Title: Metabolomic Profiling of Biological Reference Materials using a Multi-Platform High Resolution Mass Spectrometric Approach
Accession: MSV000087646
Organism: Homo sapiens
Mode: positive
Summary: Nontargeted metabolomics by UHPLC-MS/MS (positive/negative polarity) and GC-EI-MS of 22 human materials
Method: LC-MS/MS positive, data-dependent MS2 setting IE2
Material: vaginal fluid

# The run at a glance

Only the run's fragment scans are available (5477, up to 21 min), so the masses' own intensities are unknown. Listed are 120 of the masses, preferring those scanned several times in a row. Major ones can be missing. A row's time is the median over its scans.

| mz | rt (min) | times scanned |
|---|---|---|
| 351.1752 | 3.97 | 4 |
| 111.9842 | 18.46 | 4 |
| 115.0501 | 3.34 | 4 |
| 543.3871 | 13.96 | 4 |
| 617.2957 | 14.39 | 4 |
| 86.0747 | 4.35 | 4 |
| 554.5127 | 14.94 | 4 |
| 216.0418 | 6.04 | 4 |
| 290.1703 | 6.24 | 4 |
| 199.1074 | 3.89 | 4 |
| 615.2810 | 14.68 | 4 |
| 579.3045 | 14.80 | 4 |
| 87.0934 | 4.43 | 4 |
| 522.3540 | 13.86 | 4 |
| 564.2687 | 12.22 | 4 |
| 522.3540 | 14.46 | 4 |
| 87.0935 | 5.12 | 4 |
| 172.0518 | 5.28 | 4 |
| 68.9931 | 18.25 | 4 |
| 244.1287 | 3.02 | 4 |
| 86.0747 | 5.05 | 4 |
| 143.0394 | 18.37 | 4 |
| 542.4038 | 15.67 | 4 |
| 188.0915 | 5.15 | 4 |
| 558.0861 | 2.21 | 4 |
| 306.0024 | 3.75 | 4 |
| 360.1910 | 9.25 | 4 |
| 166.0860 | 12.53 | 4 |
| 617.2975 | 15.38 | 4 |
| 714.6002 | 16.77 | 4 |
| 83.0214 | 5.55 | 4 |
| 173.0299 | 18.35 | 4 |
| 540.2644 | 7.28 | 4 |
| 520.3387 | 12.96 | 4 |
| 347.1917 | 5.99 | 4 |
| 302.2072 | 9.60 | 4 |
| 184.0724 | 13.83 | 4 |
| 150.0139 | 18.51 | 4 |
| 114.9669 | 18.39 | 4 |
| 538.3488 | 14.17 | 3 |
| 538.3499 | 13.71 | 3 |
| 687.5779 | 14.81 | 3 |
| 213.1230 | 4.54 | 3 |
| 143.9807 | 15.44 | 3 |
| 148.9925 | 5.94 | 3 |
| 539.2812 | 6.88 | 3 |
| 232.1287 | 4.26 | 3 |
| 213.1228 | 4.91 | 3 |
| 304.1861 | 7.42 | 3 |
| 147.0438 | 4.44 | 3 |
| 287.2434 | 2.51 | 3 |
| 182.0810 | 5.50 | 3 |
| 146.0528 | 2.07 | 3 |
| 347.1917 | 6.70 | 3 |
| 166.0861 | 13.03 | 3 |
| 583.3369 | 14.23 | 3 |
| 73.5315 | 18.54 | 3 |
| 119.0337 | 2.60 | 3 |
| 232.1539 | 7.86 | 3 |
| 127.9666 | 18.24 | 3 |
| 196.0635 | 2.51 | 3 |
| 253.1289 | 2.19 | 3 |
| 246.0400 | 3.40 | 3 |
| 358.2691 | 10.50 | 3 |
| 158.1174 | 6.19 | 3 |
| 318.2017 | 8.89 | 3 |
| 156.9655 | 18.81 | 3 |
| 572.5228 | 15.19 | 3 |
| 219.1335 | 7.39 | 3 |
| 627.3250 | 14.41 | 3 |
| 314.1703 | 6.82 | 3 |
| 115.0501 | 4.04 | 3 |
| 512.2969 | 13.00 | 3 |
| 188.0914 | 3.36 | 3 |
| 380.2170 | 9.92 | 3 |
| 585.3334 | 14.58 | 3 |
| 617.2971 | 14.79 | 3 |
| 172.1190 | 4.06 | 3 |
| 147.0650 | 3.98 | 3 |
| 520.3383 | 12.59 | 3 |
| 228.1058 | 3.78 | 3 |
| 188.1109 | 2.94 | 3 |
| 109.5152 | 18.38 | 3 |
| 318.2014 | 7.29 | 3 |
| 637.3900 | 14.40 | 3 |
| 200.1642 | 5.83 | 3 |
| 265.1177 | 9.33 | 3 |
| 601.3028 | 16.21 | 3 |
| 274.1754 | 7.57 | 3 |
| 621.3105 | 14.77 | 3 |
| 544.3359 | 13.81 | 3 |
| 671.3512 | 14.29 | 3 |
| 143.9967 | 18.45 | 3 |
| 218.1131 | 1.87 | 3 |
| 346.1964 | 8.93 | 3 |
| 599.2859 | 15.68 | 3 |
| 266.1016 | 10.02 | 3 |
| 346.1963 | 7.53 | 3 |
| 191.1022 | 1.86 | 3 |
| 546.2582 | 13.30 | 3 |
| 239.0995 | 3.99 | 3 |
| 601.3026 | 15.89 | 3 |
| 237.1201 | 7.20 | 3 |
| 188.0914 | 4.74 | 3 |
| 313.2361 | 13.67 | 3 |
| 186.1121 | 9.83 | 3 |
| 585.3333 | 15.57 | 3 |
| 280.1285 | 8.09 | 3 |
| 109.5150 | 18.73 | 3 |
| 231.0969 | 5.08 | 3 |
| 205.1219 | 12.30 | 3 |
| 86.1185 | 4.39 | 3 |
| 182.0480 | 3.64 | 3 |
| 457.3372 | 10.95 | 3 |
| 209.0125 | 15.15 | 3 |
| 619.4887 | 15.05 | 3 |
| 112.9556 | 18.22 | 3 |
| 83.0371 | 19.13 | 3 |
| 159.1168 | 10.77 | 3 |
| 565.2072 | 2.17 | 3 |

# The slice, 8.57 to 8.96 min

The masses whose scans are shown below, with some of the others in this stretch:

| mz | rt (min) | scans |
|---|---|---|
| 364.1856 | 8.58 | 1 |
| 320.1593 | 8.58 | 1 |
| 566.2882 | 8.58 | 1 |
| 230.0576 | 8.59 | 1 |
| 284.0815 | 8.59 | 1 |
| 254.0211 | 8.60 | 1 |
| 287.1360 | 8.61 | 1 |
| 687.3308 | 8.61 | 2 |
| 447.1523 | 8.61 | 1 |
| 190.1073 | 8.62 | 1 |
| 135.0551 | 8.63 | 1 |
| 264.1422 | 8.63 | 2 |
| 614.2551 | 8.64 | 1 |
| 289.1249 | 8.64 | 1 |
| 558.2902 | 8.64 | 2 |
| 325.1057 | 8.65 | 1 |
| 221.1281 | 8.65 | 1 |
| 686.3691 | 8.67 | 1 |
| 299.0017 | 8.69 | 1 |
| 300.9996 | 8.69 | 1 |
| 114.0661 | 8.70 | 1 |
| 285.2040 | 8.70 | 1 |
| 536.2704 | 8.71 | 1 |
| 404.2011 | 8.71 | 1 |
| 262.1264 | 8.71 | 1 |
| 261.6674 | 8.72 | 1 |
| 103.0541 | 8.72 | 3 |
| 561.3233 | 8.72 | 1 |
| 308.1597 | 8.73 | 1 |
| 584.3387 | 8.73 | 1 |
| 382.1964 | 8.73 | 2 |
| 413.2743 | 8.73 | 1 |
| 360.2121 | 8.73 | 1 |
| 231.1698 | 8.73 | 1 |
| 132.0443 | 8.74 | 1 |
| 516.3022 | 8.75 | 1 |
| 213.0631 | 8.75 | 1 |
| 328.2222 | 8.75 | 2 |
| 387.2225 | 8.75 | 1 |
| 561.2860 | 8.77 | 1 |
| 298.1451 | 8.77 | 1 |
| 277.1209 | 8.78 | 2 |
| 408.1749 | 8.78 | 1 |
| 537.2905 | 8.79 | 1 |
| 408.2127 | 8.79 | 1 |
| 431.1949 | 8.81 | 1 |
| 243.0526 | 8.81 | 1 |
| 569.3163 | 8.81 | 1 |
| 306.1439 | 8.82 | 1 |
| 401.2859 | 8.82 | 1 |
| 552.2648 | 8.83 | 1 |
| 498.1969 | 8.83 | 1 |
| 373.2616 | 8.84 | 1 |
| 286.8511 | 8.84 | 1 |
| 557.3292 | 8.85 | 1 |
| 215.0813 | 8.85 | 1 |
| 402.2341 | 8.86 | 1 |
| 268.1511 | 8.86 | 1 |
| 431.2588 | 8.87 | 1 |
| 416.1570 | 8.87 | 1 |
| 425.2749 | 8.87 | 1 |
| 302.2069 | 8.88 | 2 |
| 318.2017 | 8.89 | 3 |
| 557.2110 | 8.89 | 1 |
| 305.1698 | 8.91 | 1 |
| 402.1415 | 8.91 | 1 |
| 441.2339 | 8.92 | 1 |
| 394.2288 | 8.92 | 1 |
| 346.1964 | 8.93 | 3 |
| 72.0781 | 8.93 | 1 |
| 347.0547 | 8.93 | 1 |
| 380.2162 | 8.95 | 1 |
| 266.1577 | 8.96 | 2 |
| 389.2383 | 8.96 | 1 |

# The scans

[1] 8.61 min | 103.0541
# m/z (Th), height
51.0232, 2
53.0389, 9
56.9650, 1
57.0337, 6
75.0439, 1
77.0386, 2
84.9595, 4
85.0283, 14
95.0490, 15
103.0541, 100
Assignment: Composition C8H7+; not identified further.

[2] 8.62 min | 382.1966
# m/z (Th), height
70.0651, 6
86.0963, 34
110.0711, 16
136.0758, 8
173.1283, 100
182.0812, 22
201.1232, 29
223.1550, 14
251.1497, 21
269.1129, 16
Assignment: Ion C18H28N3O6+, likely [M+H]+ of C18H27N3O6; structure open. Confidence 0.97. Likely class: Polypeptides.
Peak formulas, by exact mass: m/z 269.1129 C12H17N2O5+; m/z 201.1232 C9H17N2O3+; m/z 182.0812 C9H12NO3+; m/z 173.1283 C8H17N2O2+; m/z 136.0758 C8H10NO+; m/z 110.0711 C5H8N3+; m/z 86.0963 C5H12N+; m/z 70.0651 C4H8N+

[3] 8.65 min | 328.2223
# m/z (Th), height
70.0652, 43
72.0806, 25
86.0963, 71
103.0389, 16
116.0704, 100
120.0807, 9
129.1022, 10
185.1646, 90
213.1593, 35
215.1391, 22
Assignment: Ion C16H30N3O4+, likely [M+H]+ of C16H29N3O4; structure open. Confidence 0.97. Likely class: Carboxylic acids and derivatives.
Peak formulas, by exact mass: m/z 215.1391 C10H19N2O3+; m/z 213.1593 C11H21N2O2+; m/z 185.1646 C10H21N2O+; m/z 129.1022 C6H13N2O+; m/z 120.0807 C8H10N+; m/z 116.0704 C5H10NO2+; m/z 103.0389 C4H7O3+; m/z 86.0963 C5H12N+; m/z 72.0806 C4H10N+; m/z 70.0652 C4H8N+
Candidates for C16H29N3O4 [M+H]+, with the chance of each: Ile-Val-Pro, CCC(C)C(N)C(=O)NC(C(=O)N1CCCC1C(=O)O)C(C)C (10%); Val-Ile-Pro, CCC(C)C(NC(=O)C(N)C(C)C)C(=O)N1CCCC1C(=O)O (8%); Leu-Val-Pro, CC(C)CC(N)C(=O)NC(C(=O)N1CCCC1C(=O)O)C(C)C (6%); Val-Leu-Pro, CC(C)CC(NC(=O)C(N)C(C)C)C(=O)N1CCCC1C(=O)O (4%); none of these (72%)

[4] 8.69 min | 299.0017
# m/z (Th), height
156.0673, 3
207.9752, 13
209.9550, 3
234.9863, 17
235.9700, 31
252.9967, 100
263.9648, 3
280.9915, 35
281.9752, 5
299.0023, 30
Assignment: Ion C11H12BrN2O3+, likely [M+H]+ of C11H11BrN2O3; structure open. Confidence 0.98.
Peak formulas, by exact mass: m/z 299.0023 precursor; m/z 281.9752 C11H9BrNO3+ loss of NH3; m/z 280.9915 C11H10BrN2O2+ loss of H2O; m/z 252.9967 C10H10BrN2O+ loss of CH2O2; m/z 235.9700 C10H7BrNO+ loss of CH5NO2; m/z 234.9863 C10H8BrN2+ loss of CH2O2 + H2O; m/z 207.9752 C9H7BrN+ loss of C2H5NO3
Candidates for C11H11BrN2O3 [M+H]+, with the chance of each: NC(CC1C(=O)Nc2c(Br)cccc21)C(=O)O (16%); NC(CC1C(=O)Nc2ccc(Br)cc21)C(=O)O (in silico) (9%); NC(CC1C(=O)Nc2cc(Br)ccc21)C(=O)O (in silico) (3%); none of these (72%)

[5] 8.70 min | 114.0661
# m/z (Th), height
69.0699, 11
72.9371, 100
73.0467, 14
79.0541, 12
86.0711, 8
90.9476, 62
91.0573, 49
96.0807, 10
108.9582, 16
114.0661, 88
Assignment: Composition C4H8N3O+; not identified further. This scan alone may not settle the call.

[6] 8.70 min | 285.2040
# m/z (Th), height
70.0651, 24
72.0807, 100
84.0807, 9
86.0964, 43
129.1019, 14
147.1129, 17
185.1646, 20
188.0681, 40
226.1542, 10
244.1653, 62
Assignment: Small ions: 86.0964 C5H12N+, 84.0807 C5H10N+, 72.0807 C4H10N+, 70.0651 C4H8N+. No formula scored well. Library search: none.

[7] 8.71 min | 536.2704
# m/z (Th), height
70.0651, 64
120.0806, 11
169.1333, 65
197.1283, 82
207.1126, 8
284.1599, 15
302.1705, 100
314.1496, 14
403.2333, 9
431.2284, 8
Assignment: Ion C25H38N5O8+, likely [M+H]+ of C25H37N5O8; structure open. Confidence 1.00.
Peak formulas, by exact mass: m/z 431.2284 C22H31N4O5+; m/z 314.1496 C17H20N3O3+; m/z 302.1705 C13H24N3O5+; m/z 284.1599 C13H22N3O4+; m/z 207.1126 C11H15N2O2+; m/z 197.1283 C10H17N2O2+; m/z 169.1333 C9H17N2O+; m/z 120.0806 C8H10N+; m/z 70.0651 C4H8N+
Candidates for C25H37N5O8 [M+H]+, with the chance of each: CC(C)C(NC(=O)C1CCCN1C(=O)C(CO)NC(=O)C(N)Cc1ccccc1)C(=O)NC(CO)C(=O)O (in silico) (20%); none of these (80%)

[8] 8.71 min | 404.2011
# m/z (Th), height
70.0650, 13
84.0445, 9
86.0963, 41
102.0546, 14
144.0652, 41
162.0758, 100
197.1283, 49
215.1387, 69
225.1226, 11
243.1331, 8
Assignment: Ion C17H30N3O8+, likely [M+H]+ of C17H29N3O8; structure open. Confidence 0.99.
Peak formulas, by exact mass: m/z 243.1331 C11H19N2O4+; m/z 225.1226 C11H17N2O3+; m/z 215.1387 C10H19N2O3+; m/z 197.1283 C10H17N2O2+; m/z 162.0758 C6H12NO4+; m/z 144.0652 C6H10NO3+; m/z 102.0546 C4H8NO2+; m/z 86.0963 C5H12N+; m/z 84.0445 C4H6NO+; m/z 70.0650 C4H8N+

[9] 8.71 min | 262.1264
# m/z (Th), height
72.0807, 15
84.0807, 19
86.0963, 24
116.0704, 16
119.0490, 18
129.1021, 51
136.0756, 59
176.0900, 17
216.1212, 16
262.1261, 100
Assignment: Ion formula probably C14H17N2O3+. The selected precursor is its M+1 isotope peak. Confidence 0.56.

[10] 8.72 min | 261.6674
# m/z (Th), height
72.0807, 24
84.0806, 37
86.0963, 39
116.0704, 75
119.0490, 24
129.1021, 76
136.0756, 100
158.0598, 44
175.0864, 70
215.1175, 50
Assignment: No formula scored well. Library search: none.

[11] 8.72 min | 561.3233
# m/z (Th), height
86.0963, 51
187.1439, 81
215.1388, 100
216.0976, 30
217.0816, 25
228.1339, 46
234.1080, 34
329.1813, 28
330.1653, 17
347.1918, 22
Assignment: Ion C24H45N6O9+, likely [M+H]+ of C24H44N6O9; structure open. Confidence 1.00. Likely class: Carboxylic acids and derivatives.
Peak formulas, by exact mass: m/z 347.1918 C14H27N4O6+; m/z 330.1653 C14H24N3O6+; m/z 234.1080 C8H16N3O5+; m/z 228.1339 C10H18N3O3+; m/z 217.0816 C8H13N2O5+; m/z 216.0976 C8H14N3O4+; m/z 215.1388 C10H19N2O3+; m/z 187.1439 C9H19N2O2+; m/z 86.0963 C5H12N+

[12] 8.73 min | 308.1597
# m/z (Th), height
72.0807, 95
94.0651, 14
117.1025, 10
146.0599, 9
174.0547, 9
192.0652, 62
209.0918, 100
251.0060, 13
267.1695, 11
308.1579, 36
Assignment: Ion C15H22N3O4+, likely [M+H]+ of C15H21N3O4; structure open. Confidence 1.00. Likely class: Carboxylic acids and derivatives.
Peak formulas, by exact mass: m/z 308.1579 precursor; m/z 209.0918 C10H13N2O3+ loss of C5H9NO; m/z 192.0652 C10H10NO3+; m/z 174.0547 C10H8NO2+; m/z 146.0599 C9H8NO+; m/z 117.1025 C5H13N2O+; m/z 94.0651 C6H8N+; m/z 72.0807 C4H10N+
Candidates for C15H21N3O4 [M+H]+, with the chance of each: CC(C)C(N)C(=O)NC(CC(=O)c1ccccc1N)C(=O)O (in silico) (19%); none of these (81%)

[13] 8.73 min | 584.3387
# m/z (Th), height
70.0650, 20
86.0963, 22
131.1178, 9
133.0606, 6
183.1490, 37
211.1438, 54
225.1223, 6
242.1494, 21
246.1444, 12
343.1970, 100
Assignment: Ion C26H46N7O8+, likely [M+H]+ of C26H45N7O8; structure open. Confidence 0.99. Likely class: Polypeptides.
Peak formulas, by exact mass: m/z 343.1970 C15H27N4O5+; m/z 246.1444 C10H20N3O4+; m/z 242.1494 C11H20N3O3+; m/z 225.1223 C11H17N2O3+; m/z 211.1438 C11H19N2O2+; m/z 183.1490 C10H19N2O+; m/z 133.0606 C4H9N2O3+; m/z 131.1178 C6H15N2O+; m/z 86.0963 C5H12N+; m/z 70.0650 C4H8N+

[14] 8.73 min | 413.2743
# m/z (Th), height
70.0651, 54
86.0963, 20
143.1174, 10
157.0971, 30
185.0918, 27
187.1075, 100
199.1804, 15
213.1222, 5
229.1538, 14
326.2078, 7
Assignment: Tentatively CCC(C)C(NC(=O)C(N)CC(C)C)C(=O)N1CCCC1C(=O)NC(C)C(=O)O or a related isomer (C20H36N4O5, [M+H]+). Confidence 0.52. Likely class: Polypeptides.
Peak formulas, by exact mass: m/z 326.2078 C16H28N3O4+ loss of C4H9NO; m/z 229.1538 C11H21N2O3+; m/z 213.1222 C10H17N2O3+; m/z 199.1804 C11H23N2O+; m/z 187.1075 C8H15N2O3+; m/z 185.0918 C8H13N2O3+; m/z 157.0971 C7H13N2O2+; m/z 143.1174 C7H15N2O+; m/z 86.0963 C5H12N+; m/z 70.0651 C4H8N+
Candidates for C20H36N4O5 [M+H]+, with the chance of each: CCC(C)C(NC(=O)C(N)CC(C)C)C(=O)N1CCCC1C(=O)NC(C)C(=O)O (18%); CCC(C)C(N)C(=O)NC(C(=O)N1CCCC1C(=O)NC(C)C(=O)O)C(C)CC (in silico) (6%); none of these (76%)

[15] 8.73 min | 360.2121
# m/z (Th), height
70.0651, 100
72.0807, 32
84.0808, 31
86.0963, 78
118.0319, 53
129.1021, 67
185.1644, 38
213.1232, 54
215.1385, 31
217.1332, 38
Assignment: Ion C16H30N3O6+, likely [M+H]+ of C16H29N3O6; structure open. Confidence 0.78.
Peak formulas, by exact mass: m/z 217.1332 C13H17N2O+; m/z 215.1385 C10H19N2O3+; m/z 213.1232 C10H17N2O3+; m/z 185.1644 C10H21N2O+; m/z 129.1021 C6H13N2O+; m/z 86.0963 C5H12N+; m/z 84.0808 C5H10N+; m/z 72.0807 C4H10N+; m/z 70.0651 C4H8N+
Candidates for C16H29N3O6 [M+H]+, with the chance of each: Leu-Val-Glu, CC(C)CC(N)C(=O)NC(C(=O)NC(CCC(=O)O)C(=O)O)C(C)C (8%); Ile-Val-Glu, CCC(C)C(N)C(=O)NC(C(=O)NC(CCC(=O)O)C(=O)O)C(C)C (4%); none of these (88%)

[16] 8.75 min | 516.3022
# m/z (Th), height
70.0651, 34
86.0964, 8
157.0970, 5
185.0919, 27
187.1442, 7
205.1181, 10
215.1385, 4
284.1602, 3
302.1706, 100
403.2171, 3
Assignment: Ion C23H42N5O8+, likely [M+H]+ of C23H41N5O8; structure open. Confidence 0.99.
Peak formulas, by exact mass: m/z 302.1706 C13H24N3O5+; m/z 215.1385 C10H19N2O3+; m/z 205.1181 C8H17N2O4+; m/z 187.1442 C9H19N2O2+; m/z 185.0919 C8H13N2O3+; m/z 157.0970 C7H13N2O2+; m/z 86.0964 C5H12N+; m/z 70.0651 C4H8N+

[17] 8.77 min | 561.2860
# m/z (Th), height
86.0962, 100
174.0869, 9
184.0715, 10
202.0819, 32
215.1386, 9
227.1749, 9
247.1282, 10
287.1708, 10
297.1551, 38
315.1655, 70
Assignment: Small ions: 174.0869 C6H12N3O3+, 86.0962 C5H12N+. Tentative formulas, best first: C23H41N6O10+ 0.08. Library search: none.

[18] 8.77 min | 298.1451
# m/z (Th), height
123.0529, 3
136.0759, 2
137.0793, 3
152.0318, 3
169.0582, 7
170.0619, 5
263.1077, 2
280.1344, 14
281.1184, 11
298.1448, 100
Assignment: Precursor loses NH3 to 281.1184, H2O to 280.1344, H2O + NH3 to 263.1077. Small ions: 136.0759 C8H10NO+. No formula scored well. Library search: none.

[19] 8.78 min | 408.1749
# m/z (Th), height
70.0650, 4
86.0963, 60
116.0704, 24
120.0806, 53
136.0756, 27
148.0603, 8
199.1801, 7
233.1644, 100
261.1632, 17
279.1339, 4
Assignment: Ion C19H26N3O7+, likely [M+H]+ of C19H25N3O7; structure open. This scan alone may not settle the call. Confidence 0.74.
Peak formulas, by exact mass: m/z 233.1644 C14H21N2O+; m/z 148.0603 C5H10NO4+; m/z 136.0756 C8H10NO+; m/z 120.0806 C8H10N+; m/z 116.0704 C5H10NO2+; m/z 86.0963 C5H12N+; m/z 70.0650 C4H8N+
Candidates for C19H25N3O7 [M+H]+, with the chance of each: NC(CCC(=O)NC(Cc1ccc(O)cc1)C(=O)N1CCCC1C(=O)O)C(=O)O (in silico) (9%); Tyr-Glu-Pro, NC(Cc1ccc(O)cc1)C(=O)NC(CCC(=O)O)C(=O)N1CCCC1C(=O)O (3%); none of these (88%)

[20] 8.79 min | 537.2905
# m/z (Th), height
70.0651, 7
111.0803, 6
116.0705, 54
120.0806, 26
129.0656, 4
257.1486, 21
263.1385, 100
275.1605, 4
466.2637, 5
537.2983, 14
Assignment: Ion formula probably C26H41N4O8+. Confidence 0.61.
Peak formulas, by exact mass: m/z 263.1385 C14H19N2O3+; m/z 257.1486 C12H21N2O4+; m/z 129.0656 C5H9N2O2+; m/z 120.0806 C8H10N+; m/z 116.0705 C5H10NO2+; m/z 111.0803 C7H11O+; m/z 70.0651 C4H8N+

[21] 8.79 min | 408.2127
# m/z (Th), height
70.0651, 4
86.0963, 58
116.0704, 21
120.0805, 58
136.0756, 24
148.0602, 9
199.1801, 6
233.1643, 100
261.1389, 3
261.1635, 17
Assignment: Ion C20H30N3O6+, likely [M+H]+ of C20H29N3O6; structure open. Confidence 0.97. Likely class: Polypeptides.
Peak formulas, by exact mass: m/z 233.1643 C14H21N2O+; m/z 199.1801 C11H23N2O+; m/z 148.0602 C5H10NO4+; m/z 136.0756 C8H10NO+; m/z 120.0805 C8H10N+; m/z 116.0704 C5H10NO2+; m/z 86.0963 C5H12N+
Candidates for C20H29N3O6 [M+H]+, with the chance of each: Leu-Phe-Glu, CC(C)CC(N)C(=O)NC(Cc1ccccc1)C(=O)NC(CCC(=O)O)C(=O)O (28%); Ile-Phe-Glu, CCC(C)C(N)C(=O)NC(Cc1ccccc1)C(=O)NC(CCC(=O)O)C(=O)O (17%); none of these (55%)

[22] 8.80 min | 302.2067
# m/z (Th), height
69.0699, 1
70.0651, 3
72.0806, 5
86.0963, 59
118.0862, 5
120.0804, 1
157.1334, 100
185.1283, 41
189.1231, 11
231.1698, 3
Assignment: Tentatively Ala-Ile-Val, CCC(C)C(NC(=O)C(C)N)C(=O)NC(C(=O)O)C(C)C or a related isomer (C14H27N3O4, [M+H]+). Confidence 0.59.
Peak formulas, by exact mass: m/z 189.1231 C8H17N2O3+; m/z 185.1283 C9H17N2O2+; m/z 157.1334 C8H17N2O+; m/z 118.0862 C5H12NO2+; m/z 86.0963 C5H12N+; m/z 72.0806 C4H10N+

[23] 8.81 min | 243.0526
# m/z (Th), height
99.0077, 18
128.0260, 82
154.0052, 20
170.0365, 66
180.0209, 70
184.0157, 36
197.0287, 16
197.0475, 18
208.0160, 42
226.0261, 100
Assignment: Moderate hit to 4-Chlorokynurenine, Nc1cc(Cl)ccc1C(=O)CC(N)C(=O)O; C10H11ClN2O3 as [M+H]+. The formula is firmer than the structure. Compound class: Organic oxygen compounds > Organooxygen compounds.
Peak formulas, by exact mass: m/z 226.0261 C10H9ClNO3+ loss of NH3; m/z 208.0160 C10H7ClNO2+ loss of H2O + NH3; m/z 197.0475 C9H10ClN2O+ loss of CH2O2; m/z 184.0157 C8H7ClNO2+ loss of C2H5NO; m/z 180.0209 C9H7ClNO+ loss of CH5NO2; m/z 170.0365 C8H9ClNO+ loss of C2H3NO2; m/z 154.0052 C7H5ClNO+ loss of C3H7NO2; m/z 128.0260 C6H7ClN+

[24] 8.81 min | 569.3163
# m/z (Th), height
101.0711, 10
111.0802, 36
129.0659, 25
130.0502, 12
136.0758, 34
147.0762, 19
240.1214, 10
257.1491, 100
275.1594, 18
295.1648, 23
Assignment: Small ions: 147.0762 C5H11N2O3+, 136.0758 C8H10NO+, 130.0502 C5H8NO3+, 129.0659 C5H9N2O2+, 111.0802 C7H11O+, 101.0711 C4H9N2O+. Tentative formulas, best first: C27H45N4O9+ 0.40. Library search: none.

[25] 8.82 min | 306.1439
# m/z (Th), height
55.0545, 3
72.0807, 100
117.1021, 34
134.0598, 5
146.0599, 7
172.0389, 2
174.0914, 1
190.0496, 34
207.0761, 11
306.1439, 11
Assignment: Composition C15H20N3O4+; not identified further. Confidence 0.98. Likely class: Carboxylic acids and derivatives.
Peak formulas, by exact mass: m/z 306.1439 precursor; m/z 207.0761 C10H11N2O3+ loss of C5H9NO; m/z 190.0496 C10H8NO3+; m/z 146.0599 C9H8NO+; m/z 134.0598 C8H8NO+; m/z 117.1021 C5H13N2O+; m/z 72.0807 C4H10N+

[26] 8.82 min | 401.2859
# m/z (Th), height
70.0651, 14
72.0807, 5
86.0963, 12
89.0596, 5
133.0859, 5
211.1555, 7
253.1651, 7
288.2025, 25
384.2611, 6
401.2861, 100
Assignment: Tentatively Ile-Arg-Leu, CCC(C)C(N)C(=O)NC(CCCN=C(N)N)C(=O)NC(CC(C)C)C(=O)O or a related isomer (C18H36N6O4, [M+H]+). Confidence 0.52.
Peak formulas, by exact mass: m/z 401.2861 precursor; m/z 384.2611 C18H34N5O4+ loss of NH3; m/z 288.2025 C12H26N5O3+; m/z 253.1651 C12H21N4O2+; m/z 211.1555 C10H19N4O+; m/z 86.0963 C5H12N+; m/z 72.0807 C4H10N+; m/z 70.0651 C4H8N+

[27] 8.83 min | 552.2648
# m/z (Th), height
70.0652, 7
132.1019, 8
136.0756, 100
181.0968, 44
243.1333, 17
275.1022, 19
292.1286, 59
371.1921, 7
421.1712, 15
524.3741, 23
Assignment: Ion C25H38N5O9+, likely [M+H]+ of C25H37N5O9; structure open. Confidence 0.96. Likely class: Polypeptides.
Peak formulas, by exact mass: m/z 421.1712 C19H25N4O7+; m/z 371.1921 C16H27N4O6+; m/z 292.1286 C14H18N3O4+; m/z 275.1022 C14H15N2O4+; m/z 243.1333 C11H19N2O4+; m/z 181.0968 C9H13N2O2+; m/z 136.0756 C8H10NO+; m/z 132.1019 C6H14NO2+; m/z 70.0652 C4H8N+

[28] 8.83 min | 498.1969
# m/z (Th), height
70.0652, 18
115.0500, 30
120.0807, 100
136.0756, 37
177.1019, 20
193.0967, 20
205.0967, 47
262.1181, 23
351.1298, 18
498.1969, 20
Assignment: Ion formula probably C24H28N5O7+. Confidence 0.59.
Peak formulas, by exact mass: m/z 498.1969 precursor; m/z 351.1298 C15H19N4O6+; m/z 262.1181 C13H16N3O3+; m/z 205.0967 C11H13N2O2+; m/z 193.0967 C10H13N2O2+; m/z 177.1019 C10H13N2O+; m/z 136.0756 C8H10NO+; m/z 120.0807 C8H10N+; m/z 115.0500 C4H7N2O2+; m/z 70.0652 C4H8N+

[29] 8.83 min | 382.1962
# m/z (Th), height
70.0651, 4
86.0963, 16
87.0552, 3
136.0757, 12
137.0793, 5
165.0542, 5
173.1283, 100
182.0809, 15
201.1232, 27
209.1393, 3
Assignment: Ion C18H28N3O6+, likely [M+H]+ of C18H27N3O6; structure open. Confidence 0.98. Likely class: Polypeptides.
Peak formulas, by exact mass: m/z 201.1232 C9H17N2O3+; m/z 182.0809 C9H12NO3+; m/z 173.1283 C8H17N2O2+; m/z 165.0542 C9H9O3+; m/z 136.0757 C8H10NO+; m/z 86.0963 C5H12N+; m/z 70.0651 C4H8N+

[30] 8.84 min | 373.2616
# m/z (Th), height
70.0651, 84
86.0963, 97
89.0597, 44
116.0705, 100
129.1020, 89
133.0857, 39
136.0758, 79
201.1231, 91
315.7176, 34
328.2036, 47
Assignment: Ion formula probably C16H38NO8+. The selected precursor is its M+1 isotope peak. Confidence 0.65.

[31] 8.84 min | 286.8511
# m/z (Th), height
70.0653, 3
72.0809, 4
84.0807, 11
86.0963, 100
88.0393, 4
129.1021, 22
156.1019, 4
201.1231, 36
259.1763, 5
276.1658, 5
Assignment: Small ions: 86.0963 C5H12N+, 84.0807 C5H10N+. No formula scored well. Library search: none.

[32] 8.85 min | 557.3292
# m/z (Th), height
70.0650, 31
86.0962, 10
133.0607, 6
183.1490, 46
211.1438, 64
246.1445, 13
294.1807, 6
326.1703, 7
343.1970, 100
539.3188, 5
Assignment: Ion C25H45N6O8+, likely [M+H]+ of C25H44N6O8; structure open. Confidence 1.00.
Peak formulas, by exact mass: m/z 539.3188 C25H43N6O7+ loss of H2O; m/z 343.1970 C15H27N4O5+; m/z 326.1703 C15H24N3O5+; m/z 294.1807 C15H24N3O3+; m/z 246.1445 C10H20N3O4+; m/z 211.1438 C11H19N2O2+; m/z 183.1490 C10H19N2O+; m/z 133.0607 C4H9N2O3+; m/z 86.0962 C5H12N+; m/z 70.0650 C4H8N+

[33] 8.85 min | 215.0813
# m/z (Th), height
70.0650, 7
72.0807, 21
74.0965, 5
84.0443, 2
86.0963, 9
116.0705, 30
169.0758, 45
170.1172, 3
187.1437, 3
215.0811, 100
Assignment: Ion C12H11N2O2+, likely [M+H]+ of C12H10N2O2; structure open.

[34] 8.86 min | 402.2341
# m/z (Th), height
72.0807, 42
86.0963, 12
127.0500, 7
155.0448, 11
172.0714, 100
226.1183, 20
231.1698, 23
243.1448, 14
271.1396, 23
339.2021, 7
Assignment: Ion C17H32N5O6+, likely [M+H]+ of C17H31N5O6; structure open. Confidence 0.98.
Peak formulas, by exact mass: m/z 339.2021 C16H27N4O4+ loss of CH5NO2; m/z 271.1396 C11H19N4O4+; m/z 243.1448 C10H19N4O3+; m/z 231.1698 C11H23N2O3+; m/z 226.1183 C10H16N3O3+; m/z 172.0714 C6H10N3O3+; m/z 155.0448 C6H7N2O3+; m/z 127.0500 C5H7N2O2+; m/z 86.0963 C5H12N+; m/z 72.0807 C4H10N+
Candidates for C17H31N5O6 [M+H]+, with the chance of each: CC(C)CC(NC(=O)C(NC(=O)C(CC(N)=O)NC(=O)CN)C(C)C)C(=O)O (in silico) (9%); CCC(C)C(NC(=O)C(NC(=O)C(CC(N)=O)NC(=O)CN)C(C)C)C(=O)O (in silico) (3%); none of these (88%)

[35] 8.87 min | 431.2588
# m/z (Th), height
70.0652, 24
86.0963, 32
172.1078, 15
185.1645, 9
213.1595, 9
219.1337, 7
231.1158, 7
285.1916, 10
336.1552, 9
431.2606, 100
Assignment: Small ions: 172.1078 C7H14N3O2+, 86.0963 C5H12N+, 70.0652 C4H8N+. Tentative formulas, best first: C18H35N6O6+ 0.12. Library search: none.

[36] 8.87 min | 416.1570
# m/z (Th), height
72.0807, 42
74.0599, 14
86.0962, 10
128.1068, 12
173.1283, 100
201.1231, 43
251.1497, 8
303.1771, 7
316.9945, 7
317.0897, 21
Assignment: Ion C18H27ClN3O6+, likely [M+H]+ of C18H26ClN3O6; structure open. Confidence 0.82. Likely class: Carboxylic acids and derivatives.
Peak formulas, by exact mass: m/z 317.0897 C13H18ClN2O5+ loss of C5H9NO; m/z 201.1231 C9H17N2O3+; m/z 173.1283 C8H17N2O2+; m/z 128.1068 C7H14NO+; m/z 86.0962 C5H12N+; m/z 74.0599 C3H8NO+; m/z 72.0807 C4H10N+
Candidates for C18H26ClN3O6 [M+H]+, with the chance of each: CC(C)C(NC(=O)C(N)C(C)O)C(=O)NC(Cc1ccc(O)c(Cl)c1)C(=O)O (in silico) (8%); CCC(C)C(NC(=O)C(N)CO)C(=O)NC(Cc1ccc(O)c(Cl)c1)C(=O)O (in silico) (5%); CC(C)CC(NC(=O)C(N)CO)C(=O)NC(Cc1ccc(O)c(Cl)c1)C(=O)O (in silico) (4%); none of these (83%)

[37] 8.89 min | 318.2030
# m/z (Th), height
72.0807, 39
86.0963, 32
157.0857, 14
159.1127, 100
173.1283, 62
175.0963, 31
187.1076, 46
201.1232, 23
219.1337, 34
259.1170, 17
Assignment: Ion C14H28N3O5+, likely [M+H]+ of C14H27N3O5; structure open. Confidence 0.95. Likely class: Carboxylic acids and derivatives.
Peak formulas, by exact mass: m/z 219.1337 C9H19N2O4+ loss of C5H9NO; m/z 201.1232 C9H17N2O3+; m/z 187.1076 C8H15N2O3+; m/z 175.0963 C8H15O4+; m/z 173.1283 C8H17N2O2+; m/z 159.1127 C7H15N2O2+; m/z 157.0857 C8H13O3+; m/z 86.0963 C5H12N+; m/z 72.0807 C4H10N+
Candidates for C14H27N3O5 [M+H]+, with the chance of each: Ser-Val-Ile, CCC(C)C(NC(=O)C(NC(=O)C(N)CO)C(C)C)C(=O)O (20%); Ser-Val-Leu, CC(C)CC(NC(=O)C(NC(=O)C(N)CO)C(C)C)C(=O)O (15%); Ser-Leu-Val, CC(C)CC(NC(=O)C(N)CO)C(=O)NC(C(=O)O)C(C)C (7%); none of these (58%)

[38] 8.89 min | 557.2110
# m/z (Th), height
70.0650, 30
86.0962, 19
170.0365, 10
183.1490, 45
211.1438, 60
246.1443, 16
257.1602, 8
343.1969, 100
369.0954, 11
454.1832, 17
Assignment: Small ions: 86.0962 C5H12N+, 70.0650 C4H8N+. No formula scored well. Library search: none.

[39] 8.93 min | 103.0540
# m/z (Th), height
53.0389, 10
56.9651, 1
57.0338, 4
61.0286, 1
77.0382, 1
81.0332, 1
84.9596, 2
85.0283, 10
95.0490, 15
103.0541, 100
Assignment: Composition C8H7+; not identified further.

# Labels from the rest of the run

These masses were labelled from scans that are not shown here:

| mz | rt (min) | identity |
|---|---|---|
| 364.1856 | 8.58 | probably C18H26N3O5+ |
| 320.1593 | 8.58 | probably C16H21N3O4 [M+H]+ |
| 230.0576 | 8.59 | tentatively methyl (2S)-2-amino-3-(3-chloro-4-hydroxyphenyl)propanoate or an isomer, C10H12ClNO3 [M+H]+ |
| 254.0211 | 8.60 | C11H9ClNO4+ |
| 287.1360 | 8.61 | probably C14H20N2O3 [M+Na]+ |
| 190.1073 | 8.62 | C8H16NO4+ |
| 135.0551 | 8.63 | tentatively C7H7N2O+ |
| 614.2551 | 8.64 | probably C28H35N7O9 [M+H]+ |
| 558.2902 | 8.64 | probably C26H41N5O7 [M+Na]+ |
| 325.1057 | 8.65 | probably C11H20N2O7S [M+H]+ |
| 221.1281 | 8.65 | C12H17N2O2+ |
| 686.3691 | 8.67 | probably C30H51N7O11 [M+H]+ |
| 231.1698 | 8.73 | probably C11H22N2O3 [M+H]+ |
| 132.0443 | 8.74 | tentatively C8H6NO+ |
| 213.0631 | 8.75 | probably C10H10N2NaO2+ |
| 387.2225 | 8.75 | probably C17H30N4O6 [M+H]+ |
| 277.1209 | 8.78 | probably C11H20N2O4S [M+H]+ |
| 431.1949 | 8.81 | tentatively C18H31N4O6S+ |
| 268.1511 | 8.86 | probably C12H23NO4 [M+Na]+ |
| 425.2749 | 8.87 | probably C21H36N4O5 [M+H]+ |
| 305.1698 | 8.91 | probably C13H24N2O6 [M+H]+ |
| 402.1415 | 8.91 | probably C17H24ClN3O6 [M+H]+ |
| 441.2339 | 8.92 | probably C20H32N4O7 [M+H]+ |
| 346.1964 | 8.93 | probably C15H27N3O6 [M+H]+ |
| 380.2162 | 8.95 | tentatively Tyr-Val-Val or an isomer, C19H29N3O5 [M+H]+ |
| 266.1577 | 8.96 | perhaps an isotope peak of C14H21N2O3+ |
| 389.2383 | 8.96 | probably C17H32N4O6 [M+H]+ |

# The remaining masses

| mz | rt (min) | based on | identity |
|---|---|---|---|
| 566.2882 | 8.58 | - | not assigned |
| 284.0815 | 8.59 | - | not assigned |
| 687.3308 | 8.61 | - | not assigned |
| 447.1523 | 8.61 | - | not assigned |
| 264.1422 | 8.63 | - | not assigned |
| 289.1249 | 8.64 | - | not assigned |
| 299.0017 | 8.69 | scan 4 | probably C11H11BrN2O3 [M+H]+ |
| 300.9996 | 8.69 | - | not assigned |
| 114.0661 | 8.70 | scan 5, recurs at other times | probably C4H8N3O+ (perhaps background, or a peak's tail) |
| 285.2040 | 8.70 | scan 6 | not assigned |
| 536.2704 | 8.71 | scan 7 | probably C25H37N5O8 [M+H]+ |
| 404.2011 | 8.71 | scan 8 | probably C17H29N3O8 [M+H]+ |
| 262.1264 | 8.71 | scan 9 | perhaps an isotope peak of C14H17N2O3+ |
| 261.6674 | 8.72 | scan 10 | not assigned |
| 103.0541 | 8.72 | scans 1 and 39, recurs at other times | probably C8H7+ (perhaps background, or a peak's tail) |
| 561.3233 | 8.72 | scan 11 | probably C24H44N6O9 [M+H]+ |
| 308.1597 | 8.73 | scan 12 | probably C15H21N3O4 [M+H]+ |
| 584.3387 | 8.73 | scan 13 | probably C26H45N7O8 [M+H]+ |
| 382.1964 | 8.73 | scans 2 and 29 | probably C18H27N3O6 [M+H]+ |
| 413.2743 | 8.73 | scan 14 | tentatively CCC(C)C(NC(=O)C(N)CC(C)C)C(=O)N1CCCC1C(=O)NC(C)C(=O)O or an isomer, C20H36N4O5 [M+H]+ |
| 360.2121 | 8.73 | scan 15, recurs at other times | probably C16H29N3O6 [M+H]+ (perhaps background, or a peak's tail) |
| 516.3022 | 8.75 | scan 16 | probably C23H41N5O8 [M+H]+ |
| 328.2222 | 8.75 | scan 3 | probably C16H29N3O4 [M+H]+ |
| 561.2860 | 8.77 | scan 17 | not assigned |
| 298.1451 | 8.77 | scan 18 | not assigned |
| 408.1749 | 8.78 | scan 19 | probably C19H25N3O7 [M+H]+ |
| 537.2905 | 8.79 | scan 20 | tentatively C26H41N4O8+ |
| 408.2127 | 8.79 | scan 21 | probably C20H29N3O6 [M+H]+ |
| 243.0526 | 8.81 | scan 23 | tentatively 4-Chlorokynurenine or an isomer, C10H11ClN2O3 [M+H]+ |
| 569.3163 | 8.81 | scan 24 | not assigned |
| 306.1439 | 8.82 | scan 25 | C15H20N3O4+ |
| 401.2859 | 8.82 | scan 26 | tentatively Ile-Arg-Leu or an isomer, C18H36N6O4 [M+H]+ |
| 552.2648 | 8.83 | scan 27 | probably C25H37N5O9 [M+H]+ |
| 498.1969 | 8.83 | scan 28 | tentatively C24H28N5O7+ |
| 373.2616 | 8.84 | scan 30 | perhaps an isotope peak of C16H38NO8+ |
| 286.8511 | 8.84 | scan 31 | not assigned |
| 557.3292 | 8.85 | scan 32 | probably C25H44N6O8 [M+H]+ |
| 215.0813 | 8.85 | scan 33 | probably C12H10N2O2 [M+H]+ |
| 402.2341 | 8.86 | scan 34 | probably C17H31N5O6 [M+H]+ |
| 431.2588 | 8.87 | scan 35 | not assigned |
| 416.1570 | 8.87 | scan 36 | probably C18H26ClN3O6 [M+H]+ |
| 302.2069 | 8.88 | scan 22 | tentatively Ala-Ile-Val or an isomer, C14H27N3O4 [M+H]+ |
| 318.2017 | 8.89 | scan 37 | probably C14H27N3O5 [M+H]+ |
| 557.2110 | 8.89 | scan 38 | not assigned |
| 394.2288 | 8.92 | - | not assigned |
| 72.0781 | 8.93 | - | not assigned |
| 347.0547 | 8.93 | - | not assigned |